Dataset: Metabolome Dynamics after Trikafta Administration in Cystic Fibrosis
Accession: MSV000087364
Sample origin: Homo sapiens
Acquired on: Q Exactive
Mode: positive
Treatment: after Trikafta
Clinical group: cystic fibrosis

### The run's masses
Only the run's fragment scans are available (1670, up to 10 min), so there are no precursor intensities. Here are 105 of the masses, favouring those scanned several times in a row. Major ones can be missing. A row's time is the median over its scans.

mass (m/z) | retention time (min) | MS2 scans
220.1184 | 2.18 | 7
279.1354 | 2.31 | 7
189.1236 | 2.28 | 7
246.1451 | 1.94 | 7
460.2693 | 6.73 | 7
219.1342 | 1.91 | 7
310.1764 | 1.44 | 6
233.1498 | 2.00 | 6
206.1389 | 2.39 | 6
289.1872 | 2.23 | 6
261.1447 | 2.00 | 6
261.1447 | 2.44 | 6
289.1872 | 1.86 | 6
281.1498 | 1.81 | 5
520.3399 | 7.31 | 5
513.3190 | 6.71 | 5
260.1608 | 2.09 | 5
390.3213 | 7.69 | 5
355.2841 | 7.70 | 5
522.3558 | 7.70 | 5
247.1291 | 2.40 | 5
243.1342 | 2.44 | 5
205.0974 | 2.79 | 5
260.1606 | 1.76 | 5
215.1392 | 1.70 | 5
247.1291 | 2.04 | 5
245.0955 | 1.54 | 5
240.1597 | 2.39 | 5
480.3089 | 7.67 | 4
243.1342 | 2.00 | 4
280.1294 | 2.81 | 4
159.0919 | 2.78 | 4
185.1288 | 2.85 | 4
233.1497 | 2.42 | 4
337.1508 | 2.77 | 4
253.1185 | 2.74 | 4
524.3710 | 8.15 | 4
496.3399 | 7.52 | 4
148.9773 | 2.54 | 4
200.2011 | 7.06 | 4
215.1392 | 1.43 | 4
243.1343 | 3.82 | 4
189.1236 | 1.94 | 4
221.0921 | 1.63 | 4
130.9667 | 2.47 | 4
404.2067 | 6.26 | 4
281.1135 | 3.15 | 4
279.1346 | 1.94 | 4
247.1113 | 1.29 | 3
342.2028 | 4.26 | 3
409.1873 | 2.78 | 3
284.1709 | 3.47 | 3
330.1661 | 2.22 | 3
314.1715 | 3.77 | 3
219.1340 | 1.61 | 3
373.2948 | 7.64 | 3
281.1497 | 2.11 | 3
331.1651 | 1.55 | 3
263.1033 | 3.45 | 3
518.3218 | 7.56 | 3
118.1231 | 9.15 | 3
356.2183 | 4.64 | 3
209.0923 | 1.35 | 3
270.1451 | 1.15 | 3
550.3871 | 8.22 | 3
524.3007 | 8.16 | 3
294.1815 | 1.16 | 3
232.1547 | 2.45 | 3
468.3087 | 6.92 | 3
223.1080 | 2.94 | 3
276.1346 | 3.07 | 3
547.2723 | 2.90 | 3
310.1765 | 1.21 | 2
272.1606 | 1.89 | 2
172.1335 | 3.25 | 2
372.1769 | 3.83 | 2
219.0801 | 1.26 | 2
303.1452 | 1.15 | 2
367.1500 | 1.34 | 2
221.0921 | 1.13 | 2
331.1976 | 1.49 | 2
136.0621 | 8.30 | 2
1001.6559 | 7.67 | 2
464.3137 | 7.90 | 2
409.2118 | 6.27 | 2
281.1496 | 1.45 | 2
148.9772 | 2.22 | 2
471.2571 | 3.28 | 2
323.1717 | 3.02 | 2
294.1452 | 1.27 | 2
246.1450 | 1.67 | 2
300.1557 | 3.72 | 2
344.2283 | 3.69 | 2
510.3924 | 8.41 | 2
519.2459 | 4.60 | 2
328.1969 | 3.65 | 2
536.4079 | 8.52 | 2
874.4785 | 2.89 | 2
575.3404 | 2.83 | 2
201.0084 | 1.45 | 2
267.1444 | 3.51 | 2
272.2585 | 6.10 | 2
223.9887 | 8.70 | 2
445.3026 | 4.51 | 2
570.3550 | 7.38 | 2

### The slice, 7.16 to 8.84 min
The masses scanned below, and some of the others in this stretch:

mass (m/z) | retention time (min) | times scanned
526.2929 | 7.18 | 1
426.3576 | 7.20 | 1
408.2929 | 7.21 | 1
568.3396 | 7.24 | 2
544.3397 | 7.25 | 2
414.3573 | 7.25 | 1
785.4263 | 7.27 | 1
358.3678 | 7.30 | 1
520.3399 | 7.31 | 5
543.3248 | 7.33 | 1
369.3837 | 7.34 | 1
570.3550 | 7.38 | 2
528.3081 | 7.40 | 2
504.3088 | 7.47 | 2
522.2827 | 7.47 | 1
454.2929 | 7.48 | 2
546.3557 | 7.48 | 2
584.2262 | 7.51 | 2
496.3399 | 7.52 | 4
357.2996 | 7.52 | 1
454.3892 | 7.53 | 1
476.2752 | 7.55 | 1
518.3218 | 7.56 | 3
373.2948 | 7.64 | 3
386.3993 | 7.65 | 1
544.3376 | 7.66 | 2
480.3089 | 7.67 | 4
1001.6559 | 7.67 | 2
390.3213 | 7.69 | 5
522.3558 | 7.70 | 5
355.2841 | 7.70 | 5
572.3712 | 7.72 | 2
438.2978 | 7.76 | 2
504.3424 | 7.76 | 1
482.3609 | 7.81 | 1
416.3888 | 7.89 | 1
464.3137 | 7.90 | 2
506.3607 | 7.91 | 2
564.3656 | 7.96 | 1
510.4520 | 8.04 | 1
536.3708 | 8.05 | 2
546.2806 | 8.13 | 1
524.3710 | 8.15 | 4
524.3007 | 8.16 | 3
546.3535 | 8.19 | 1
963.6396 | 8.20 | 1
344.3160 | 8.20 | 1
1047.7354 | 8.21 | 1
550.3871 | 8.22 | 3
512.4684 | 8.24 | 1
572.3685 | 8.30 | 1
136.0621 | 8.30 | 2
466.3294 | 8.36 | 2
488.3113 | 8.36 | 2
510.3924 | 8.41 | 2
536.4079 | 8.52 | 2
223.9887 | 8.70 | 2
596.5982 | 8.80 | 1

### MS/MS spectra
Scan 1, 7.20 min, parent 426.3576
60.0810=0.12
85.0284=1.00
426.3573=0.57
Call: Ion formula C25H48NO4+; adduct and structure open. Confidence 1.00. Class: Fatty Acyls.
Peak assignments: 60.0810 C3H10N+; 85.0284 C4H5O2+; 426.3573 C25H48NO4+ precursor

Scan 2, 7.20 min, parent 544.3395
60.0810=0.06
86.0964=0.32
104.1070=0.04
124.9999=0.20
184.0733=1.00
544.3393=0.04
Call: LPC 20:4, C28H50NO7P, [M+H]+; lysophosphatidylcholine by its class-specific fragments.
Peak assignments: 60.0810 C3H10N+; 86.0964 C5H12N+; 124.9999 C2H6O4P+; 184.0733 C5H15NO4P+; 544.3393 C28H51NO7P+ precursor

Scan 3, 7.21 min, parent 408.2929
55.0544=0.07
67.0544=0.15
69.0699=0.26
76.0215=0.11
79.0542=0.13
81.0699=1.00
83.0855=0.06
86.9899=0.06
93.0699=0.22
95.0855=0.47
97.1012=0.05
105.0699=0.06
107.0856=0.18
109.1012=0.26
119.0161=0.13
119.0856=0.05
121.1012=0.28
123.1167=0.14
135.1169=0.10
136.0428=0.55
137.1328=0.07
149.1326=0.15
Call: Likely formula C24H41NO2S ([M+H]+, ion C24H42NO2S+). Confidence 0.98. Class: Prenol lipids.
Candidates for C24H41NO2S [M+H]+, with the chance of each: COC(=O)C(N)CSCC=C(C)CCC=C(C)CCC=C(C)CCC=C(C)C (0.37); COC(=O)C(CS)NCC=C(C)CCC=C(C)CCC=C(C)CCC=C(C)C (0.04); COC(=O)C(N)CSC(C=C(C)CCC=C(C)C)CC=C(C)CCC=C(C)C (0.03); none of these (0.56)
Peak assignments: 55.0544 C4H7+; 67.0544 C5H7+; 69.0699 C5H9+; 76.0215 C2H6NS+; 79.0542 C6H7+; 81.0699 C6H9+; 83.0855 C6H11+; 86.9899 C3H3OS+; 93.0699 C7H9+; 95.0855 C7H11+; 97.1012 C7H13+; 105.0699 C8H9+; 107.0856 C8H11+; 109.1012 C8H13+; 119.0161 C4H7O2S+; 119.0856 C9H11+; 121.1012 C9H13+; 123.1167 C9H15+; 135.1169 C10H15+; 136.0428 C4H10NO2S+; 137.1328 C10H17+; 149.1326 C11H17+

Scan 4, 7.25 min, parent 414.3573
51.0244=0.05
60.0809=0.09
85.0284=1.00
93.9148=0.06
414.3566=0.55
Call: Ion formula C24H48NO4+; adduct and structure open. Confidence 0.94. Class: Fatty Acyls.
Peak assignments: 60.0809 C3H10N+; 85.0284 C4H5O2+; 414.3566 C24H48NO4+ precursor

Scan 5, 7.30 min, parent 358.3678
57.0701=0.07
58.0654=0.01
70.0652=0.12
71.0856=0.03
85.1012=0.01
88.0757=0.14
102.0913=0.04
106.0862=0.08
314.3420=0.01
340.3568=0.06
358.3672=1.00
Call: Ion formula C22H48NO2+; adduct and structure open. Confidence 1.00.
Peak assignments: 57.0701 C4H9+; 71.0856 C5H11+; 85.1012 C6H13+; 314.3420 C20H44NO+ loss of C2H4O; 340.3568 C22H46NO+ loss of H2O; 358.3672 C22H48NO2+ precursor

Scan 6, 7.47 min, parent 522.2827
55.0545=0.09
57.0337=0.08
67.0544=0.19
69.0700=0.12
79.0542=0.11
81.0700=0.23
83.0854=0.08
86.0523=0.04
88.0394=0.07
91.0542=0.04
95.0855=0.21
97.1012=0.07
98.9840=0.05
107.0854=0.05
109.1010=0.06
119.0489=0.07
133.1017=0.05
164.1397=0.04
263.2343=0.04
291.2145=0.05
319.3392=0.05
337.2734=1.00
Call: Ion formula C24H45NO9P+; adduct and structure open. Confidence 0.99. Class: Glycerophospholipids.
Peak assignments: 55.0545 C4H7+; 57.0337 C3H5O+; 67.0544 C5H7+; 69.0700 C5H9+; 79.0542 C6H7+; 81.0700 C6H9+; 83.0854 C6H11+; 88.0394 C3H6NO2+; 91.0542 C7H7+; 95.0855 C7H11+; 97.1012 C7H13+; 98.9840 H4O4P+; 107.0854 C8H11+; 109.1010 C8H13+; 119.0489 C8H7O+; 133.1017 C10H13+; 337.2734 C21H37O3+

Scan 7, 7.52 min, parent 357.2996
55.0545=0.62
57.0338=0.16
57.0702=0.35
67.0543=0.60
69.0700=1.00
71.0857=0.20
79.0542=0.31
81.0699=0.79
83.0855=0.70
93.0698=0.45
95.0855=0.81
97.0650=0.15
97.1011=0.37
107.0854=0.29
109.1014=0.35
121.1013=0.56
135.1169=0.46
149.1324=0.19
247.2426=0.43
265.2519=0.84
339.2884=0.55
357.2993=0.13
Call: [M+H]+ of MG 18:1, C21H40O4. Confidence 0.96.
Peak assignments: 55.0545 C4H7+; 57.0338 C3H5O+; 57.0702 C4H9+; 67.0543 C5H7+; 69.0700 C5H9+; 71.0857 C5H11+; 79.0542 C6H7+; 81.0699 C6H9+; 83.0855 C6H11+; 93.0698 C7H9+; 95.0855 C7H11+; 97.0650 C6H9O+; 97.1011 C7H13+; 107.0854 C8H11+; 109.1014 C8H13+; 121.1013 C9H13+; 135.1169 C10H15+; 149.1324 C11H17+; 247.2426 C18H31+; 265.2519 C18H33O+ loss of C3H8O3; 339.2884 C21H39O3+ loss of H2O; 357.2993 C21H41O4+ precursor

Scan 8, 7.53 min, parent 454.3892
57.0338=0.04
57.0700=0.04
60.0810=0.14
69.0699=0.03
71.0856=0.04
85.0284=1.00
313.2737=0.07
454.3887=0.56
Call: Ion formula C27H52NO4+; adduct and structure open. Confidence 0.96. Class: Fatty Acyls.
Peak assignments: 60.0810 C3H10N+; 85.0284 C4H5O2+; 313.2737 C19H37O3+; 454.3887 C27H52NO4+ precursor

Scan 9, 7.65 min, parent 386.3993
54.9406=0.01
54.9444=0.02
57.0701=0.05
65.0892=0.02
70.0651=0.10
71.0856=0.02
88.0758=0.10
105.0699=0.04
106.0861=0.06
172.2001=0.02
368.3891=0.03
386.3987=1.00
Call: Ion formula C24H52NO2+; adduct and structure open. Confidence 1.00.
Peak assignments: 57.0701 C4H9+; 71.0856 C5H11+; 368.3891 C24H50NO+ loss of H2O; 386.3987 C24H52NO2+ precursor

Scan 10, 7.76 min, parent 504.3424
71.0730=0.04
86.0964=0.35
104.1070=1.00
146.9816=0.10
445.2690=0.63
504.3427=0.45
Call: Tentatively the lipid LPC O-16:0 (C24H52NO6P, [M+Na]+). Confidence 0.64.
Peak assignments: 86.0964 C5H12N+; 104.1070 C5H14NO+; 146.9816 C2H5NaO4P+; 445.2690 C21H43NaO6P+ loss of C3H9N; 504.3427 C24H52NNaO6P+ precursor

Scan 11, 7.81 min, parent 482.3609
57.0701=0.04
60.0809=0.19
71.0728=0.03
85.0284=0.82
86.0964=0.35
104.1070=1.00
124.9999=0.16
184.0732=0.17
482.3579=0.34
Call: Elutes with scan 10, and the two masses fit one molecule, C24H52NO6P, as [M+Na]+ there and [M+H]+ here. So this ion is probably C24H53NO6P+.
Peak assignments: 57.0701 C4H9+; 60.0809 C3H10N+; 85.0284 C4H5O2+; 86.0964 C5H12N+; 104.1070 C5H14NO+; 124.9999 C2H6O4P+; 184.0732 C5H15NO4P+; 482.3579 C24H53NO6P+ precursor

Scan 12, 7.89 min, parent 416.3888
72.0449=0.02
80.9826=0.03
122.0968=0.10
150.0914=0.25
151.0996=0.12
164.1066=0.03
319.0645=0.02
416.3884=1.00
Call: Best ion formula, uncertain: C28H50NO+. Confidence 0.67. Class: Prenol lipids.
Candidates for C28H49NO [M+H]+, with the chance of each: Cc1c(N)cc2c(c1C)OC(C)(CCCC(C)CCCC(C)CCCC(C)C)CC2 (0.11); Cc1cc(N)c(C)c2c1OC(C)(CCCC(C)CCCC(C)CCCC(C)C)CC2 (0.07); Cc1cc2c(c(C)c1O)CCC(C)(CCCC(C)CCCC(C)CCCC(C)C)N2 (0.04); Cc1nc(C)c2c(c1C)OC(C)(CCCC(C)CCCC(C)CCCC(C)C)CC2 (in silico) (0.03); none of these (0.75)
Peak assignments: 72.0449 C3H6NO+; 122.0968 C8H12N+; 150.0914 C9H12NO+; 151.0996 C9H13NO+•; 164.1066 C10H14NO+; 416.3884 C28H50NO+ precursor

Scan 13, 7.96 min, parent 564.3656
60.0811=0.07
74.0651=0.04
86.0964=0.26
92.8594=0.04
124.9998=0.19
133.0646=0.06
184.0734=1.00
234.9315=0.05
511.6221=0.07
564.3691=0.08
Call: Probably PC 20:1, C28H54NO8P, as [M+H]+. Confidence 0.80.
Peak assignments: 60.0811 C3H10N+; 86.0964 C5H12N+; 124.9998 C2H6O4P+; 133.0646 C9H9O+; 184.0734 C5H15NO4P+; 564.3691 C28H55NO8P+ precursor

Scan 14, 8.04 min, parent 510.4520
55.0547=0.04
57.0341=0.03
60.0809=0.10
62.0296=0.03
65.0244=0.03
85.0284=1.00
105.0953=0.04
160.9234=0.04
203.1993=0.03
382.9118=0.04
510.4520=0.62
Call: Ion formula C31H60NO4+; adduct and structure open. Confidence 0.98. Class: Fatty Acyls.
Peak assignments: 60.0809 C3H10N+; 85.0284 C4H5O2+; 510.4520 C31H60NO4+ precursor

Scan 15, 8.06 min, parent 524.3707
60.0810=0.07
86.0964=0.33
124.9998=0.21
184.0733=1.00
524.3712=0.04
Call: Level 3: LPC 18:0 | C26H54NO7P | [M+H]+. Branching and the place of the chain on the backbone are not determined.
Peak assignments: 60.0810 C3H10N+; 86.0964 C5H12N+; 124.9998 C2H6O4P+; 184.0733 C5H15NO4P+; 524.3712 C26H55NO7P+ precursor

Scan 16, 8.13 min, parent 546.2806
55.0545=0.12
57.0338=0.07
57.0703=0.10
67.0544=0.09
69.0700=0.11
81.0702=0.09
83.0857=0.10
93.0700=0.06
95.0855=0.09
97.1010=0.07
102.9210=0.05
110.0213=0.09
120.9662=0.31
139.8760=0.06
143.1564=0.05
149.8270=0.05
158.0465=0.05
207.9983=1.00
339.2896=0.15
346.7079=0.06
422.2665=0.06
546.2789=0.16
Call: Probably LPS 18:1, C24H46NO9P, as [M+Na]+. Confidence 0.87.
Peak assignments: 55.0545 C4H7+; 57.0338 C3H5O+; 57.0703 C4H9+; 67.0544 C5H7+; 69.0700 C5H9+; 81.0702 C6H9+; 83.0857 C6H11+; 93.0700 C7H9+; 95.0855 C7H11+; 97.1010 C7H13+; 110.0213 C3H5NNaO2+; 207.9983 C3H8NNaO6P+; 339.2896 C21H39O3+; 422.2665 C20H41NO6P+; 546.2789 C24H46NNaO9P+ precursor

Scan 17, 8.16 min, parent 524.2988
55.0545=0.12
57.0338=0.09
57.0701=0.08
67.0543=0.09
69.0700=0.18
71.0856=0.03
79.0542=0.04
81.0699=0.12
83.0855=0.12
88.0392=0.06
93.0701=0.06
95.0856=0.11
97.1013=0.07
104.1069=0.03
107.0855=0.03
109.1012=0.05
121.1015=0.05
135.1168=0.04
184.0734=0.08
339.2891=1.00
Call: Appears at about the same time as scan 16, and the two masses fit one molecule, C24H46NO9P, as [M+Na]+ there and [M+H]+ here. The ion is then C24H47NO9P+.
Peak assignments: 55.0545 C4H7+; 57.0338 C3H5O+; 57.0701 C4H9+; 67.0543 C5H7+; 69.0700 C5H9+; 81.0699 C6H9+; 83.0855 C6H11+; 88.0392 C3H6NO2+; 93.0701 C7H9+; 95.0856 C7H11+; 97.1013 C7H13+; 109.1012 C8H13+; 121.1015 C9H13+; 184.0734 C5H15NO4P+; 339.2891 C21H39O3+

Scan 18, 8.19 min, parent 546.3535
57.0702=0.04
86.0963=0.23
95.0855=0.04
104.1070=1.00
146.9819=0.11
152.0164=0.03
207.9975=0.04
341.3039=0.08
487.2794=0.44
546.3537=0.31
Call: Comes out with scan 15, and the two masses fit one molecule, C26H54NO7P, as [M+H]+ there and [M+Na]+ here. C26H54NO7P, seen as [M+Na]+: LPC 18:0. Belongs to lysophosphatidylcholine.
Peak assignments: 86.0963 C5H12N+; 95.0855 C7H11+; 104.1070 C5H14NO+; 146.9819 C2H5NaO4P+; 341.3039 C21H41O3+; 487.2794 C23H45NaO7P+ loss of C3H9N; 546.3537 C26H54NNaO7P+ precursor

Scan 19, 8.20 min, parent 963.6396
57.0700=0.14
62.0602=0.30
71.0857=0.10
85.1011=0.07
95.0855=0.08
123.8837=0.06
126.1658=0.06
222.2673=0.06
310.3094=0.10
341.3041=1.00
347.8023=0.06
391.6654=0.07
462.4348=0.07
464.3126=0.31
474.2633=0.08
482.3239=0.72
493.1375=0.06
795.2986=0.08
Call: Ion formula C46H97N2O14P2+; adduct and structure open. Confidence 0.96. Class: Glycerophospholipids.
Peak assignments: 57.0700 C4H9+; 62.0602 C2H8NO+; 71.0857 C5H11+; 85.1011 C6H13+; 95.0855 C7H11+; 310.3094 C20H40NO+; 341.3041 C21H41O3+; 464.3126 C23H47NO6P+; 482.3239 C23H49NO7P+

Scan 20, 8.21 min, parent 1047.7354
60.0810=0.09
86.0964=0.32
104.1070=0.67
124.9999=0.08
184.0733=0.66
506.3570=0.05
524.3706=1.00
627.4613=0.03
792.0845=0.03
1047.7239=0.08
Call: Comes out with scan 15, and together they fit one molecule, C26H54NO7P, as [M+H]+ there and [2M+H]+ here. That would make the ion C52H109N2O14P2+.
Peak assignments: 60.0810 C3H10N+; 86.0964 C5H12N+; 104.1070 C5H14NO+; 124.9999 C2H6O4P+; 184.0733 C5H15NO4P+; 1047.7239 C52H109N2O14P2+ precursor

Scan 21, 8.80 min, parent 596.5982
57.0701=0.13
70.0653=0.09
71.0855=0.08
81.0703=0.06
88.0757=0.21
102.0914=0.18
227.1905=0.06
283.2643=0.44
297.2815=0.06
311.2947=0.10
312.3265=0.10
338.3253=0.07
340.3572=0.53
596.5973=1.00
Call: Ion formula C38H78NO3+; adduct and structure open. Confidence 1.00.
Peak assignments: 57.0701 C4H9+; 71.0855 C5H11+; 81.0703 C6H9+; 283.2643 C18H35O2+; 311.2947 C20H39O2+; 312.3265 C20H42NO+; 340.3572 C22H46NO+; 596.5973 C38H78NO3+ precursor

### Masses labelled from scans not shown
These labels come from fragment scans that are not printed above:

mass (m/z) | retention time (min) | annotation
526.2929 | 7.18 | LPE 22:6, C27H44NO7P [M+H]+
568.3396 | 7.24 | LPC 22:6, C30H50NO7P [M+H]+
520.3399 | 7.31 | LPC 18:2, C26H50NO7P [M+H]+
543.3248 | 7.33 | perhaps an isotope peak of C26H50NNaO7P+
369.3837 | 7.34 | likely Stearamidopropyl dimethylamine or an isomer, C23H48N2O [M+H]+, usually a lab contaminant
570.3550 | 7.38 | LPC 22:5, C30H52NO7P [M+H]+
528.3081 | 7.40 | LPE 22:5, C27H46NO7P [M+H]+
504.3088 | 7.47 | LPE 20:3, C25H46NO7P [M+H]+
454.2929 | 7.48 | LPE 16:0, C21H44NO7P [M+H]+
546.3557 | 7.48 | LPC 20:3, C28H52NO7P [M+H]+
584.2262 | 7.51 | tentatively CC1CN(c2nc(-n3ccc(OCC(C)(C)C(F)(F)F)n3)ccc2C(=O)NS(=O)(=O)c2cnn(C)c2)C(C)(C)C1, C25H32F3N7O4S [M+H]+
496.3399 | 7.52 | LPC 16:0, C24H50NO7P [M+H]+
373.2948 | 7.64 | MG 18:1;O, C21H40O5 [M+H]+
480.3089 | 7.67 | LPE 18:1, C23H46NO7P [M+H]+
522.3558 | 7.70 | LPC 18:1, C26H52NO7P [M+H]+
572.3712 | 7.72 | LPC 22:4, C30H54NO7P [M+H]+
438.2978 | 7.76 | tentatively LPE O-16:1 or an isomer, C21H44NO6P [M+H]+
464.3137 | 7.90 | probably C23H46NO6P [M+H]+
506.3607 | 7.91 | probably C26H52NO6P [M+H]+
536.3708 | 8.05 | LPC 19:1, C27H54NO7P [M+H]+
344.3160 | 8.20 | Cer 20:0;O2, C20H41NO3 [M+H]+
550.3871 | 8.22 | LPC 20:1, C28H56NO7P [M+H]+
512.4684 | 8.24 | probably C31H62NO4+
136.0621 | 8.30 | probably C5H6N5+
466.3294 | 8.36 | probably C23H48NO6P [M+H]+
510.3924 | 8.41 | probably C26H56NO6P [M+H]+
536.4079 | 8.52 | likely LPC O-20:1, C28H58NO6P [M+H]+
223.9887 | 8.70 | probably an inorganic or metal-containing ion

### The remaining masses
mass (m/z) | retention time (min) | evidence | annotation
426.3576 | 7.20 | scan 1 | C25H48NO4+
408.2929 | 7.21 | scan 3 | probably C24H41NO2S [M+H]+
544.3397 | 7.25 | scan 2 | LPC 20:4, C28H50NO7P [M+H]+
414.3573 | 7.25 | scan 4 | C24H48NO4+
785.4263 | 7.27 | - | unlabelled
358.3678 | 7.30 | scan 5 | C22H48NO2+
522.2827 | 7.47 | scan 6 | C24H45NO9P+
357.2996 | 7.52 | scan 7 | MG 18:1, C21H40O4 [M+H]+
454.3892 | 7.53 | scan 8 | C27H52NO4+
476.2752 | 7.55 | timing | probably [M+Na]+ of the molecule that gives 454.2929 (LPE 16:0)
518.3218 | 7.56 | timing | probably [M+Na]+ of the molecule that gives 496.3399 (LPC 16:0)
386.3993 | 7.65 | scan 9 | C24H52NO2+
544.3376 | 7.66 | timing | probably [M+Na]+ of the molecule that gives 522.3558 (LPC 18:1)
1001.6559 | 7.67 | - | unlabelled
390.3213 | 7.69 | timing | probably [M+NH4]+ of the molecule that gives 373.2948 (MG 18:1;O)
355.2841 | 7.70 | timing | probably [M+H-H2O]+ of the molecule that gives 373.2948 (MG 18:1;O)
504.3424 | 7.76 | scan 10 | tentatively LPC O-16:0, C24H52NO6P [M+Na]+
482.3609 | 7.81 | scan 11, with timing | probably [M+H]+ of the molecule that gives 504.3424 (tentatively LPC O-16:0)
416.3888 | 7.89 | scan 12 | tentatively C28H50NO+
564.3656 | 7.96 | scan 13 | likely PC 20:1, C28H54NO8P [M+H]+
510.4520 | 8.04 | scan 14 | C31H60NO4+
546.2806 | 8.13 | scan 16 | likely LPS 18:1, C24H46NO9P [M+Na]+
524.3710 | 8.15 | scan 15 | LPC 18:0, C26H54NO7P [M+H]+
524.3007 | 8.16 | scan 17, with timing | probably [M+H]+ of the molecule that gives 546.2806 (likely LPS 18:1)
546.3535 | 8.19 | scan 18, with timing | probably [M+Na]+ of the molecule that gives 524.3710 (LPC 18:0)
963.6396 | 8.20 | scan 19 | C46H97N2O14P2+
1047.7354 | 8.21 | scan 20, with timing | probably [2M+H]+ of the molecule that gives 524.3710 (LPC 18:0)
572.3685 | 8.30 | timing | probably [M+Na]+ of the molecule that gives 550.3871 (LPC 20:1)
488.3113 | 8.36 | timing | probably [M+Na]+ of the molecule that gives 466.3294 (C23H48NO6P)
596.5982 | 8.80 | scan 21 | C38H78NO3+

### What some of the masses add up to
- At 7.48 min, 2 masses probably come from one molecule, LPE 16:0 (C21H44NO7P): 454.2929 [M+H]+ and 476.2752 [M+Na]+.
- At 7.52 min, 2 masses probably come from one molecule, LPC 16:0 (C24H50NO7P): 496.3399 [M+H]+ and 518.3218 [M+Na]+.
- At 7.64 min, 3 masses probably come from one molecule, MG 18:1;O (C21H40O5): 373.2948 [M+H]+, 390.3213 [M+NH4]+ and 355.2841 [M+H-H2O]+.
- At 7.70 min, 2 masses probably come from one molecule, LPC 18:1 (C26H52NO7P): 522.3558 [M+H]+ and 544.3376 [M+Na]+.
- At 7.76 min, 2 masses probably come from one molecule, tentatively LPC O-16:0 (C24H52NO6P): 504.3424 [M+Na]+ and 482.3609 [M+H]+.
- At 8.13 min, 2 masses probably come from one molecule, likely LPS 18:1 (C24H46NO9P): 546.2806 [M+Na]+ and 524.3007 [M+H]+.
- At 8.15 min, 3 masses probably come from one molecule, LPC 18:0 (C26H54NO7P): 524.3710 [M+H]+, 546.3535 [M+Na]+ and 1047.7354 [2M+H]+.
- At 8.22 min, 2 masses probably come from one molecule, LPC 20:1 (C28H56NO7P): 550.3871 [M+H]+ and 572.3685 [M+Na]+.
- At 8.36 min, 2 masses probably come from one molecule, C23H48NO6P: 466.3294 [M+H]+ and 488.3113 [M+Na]+.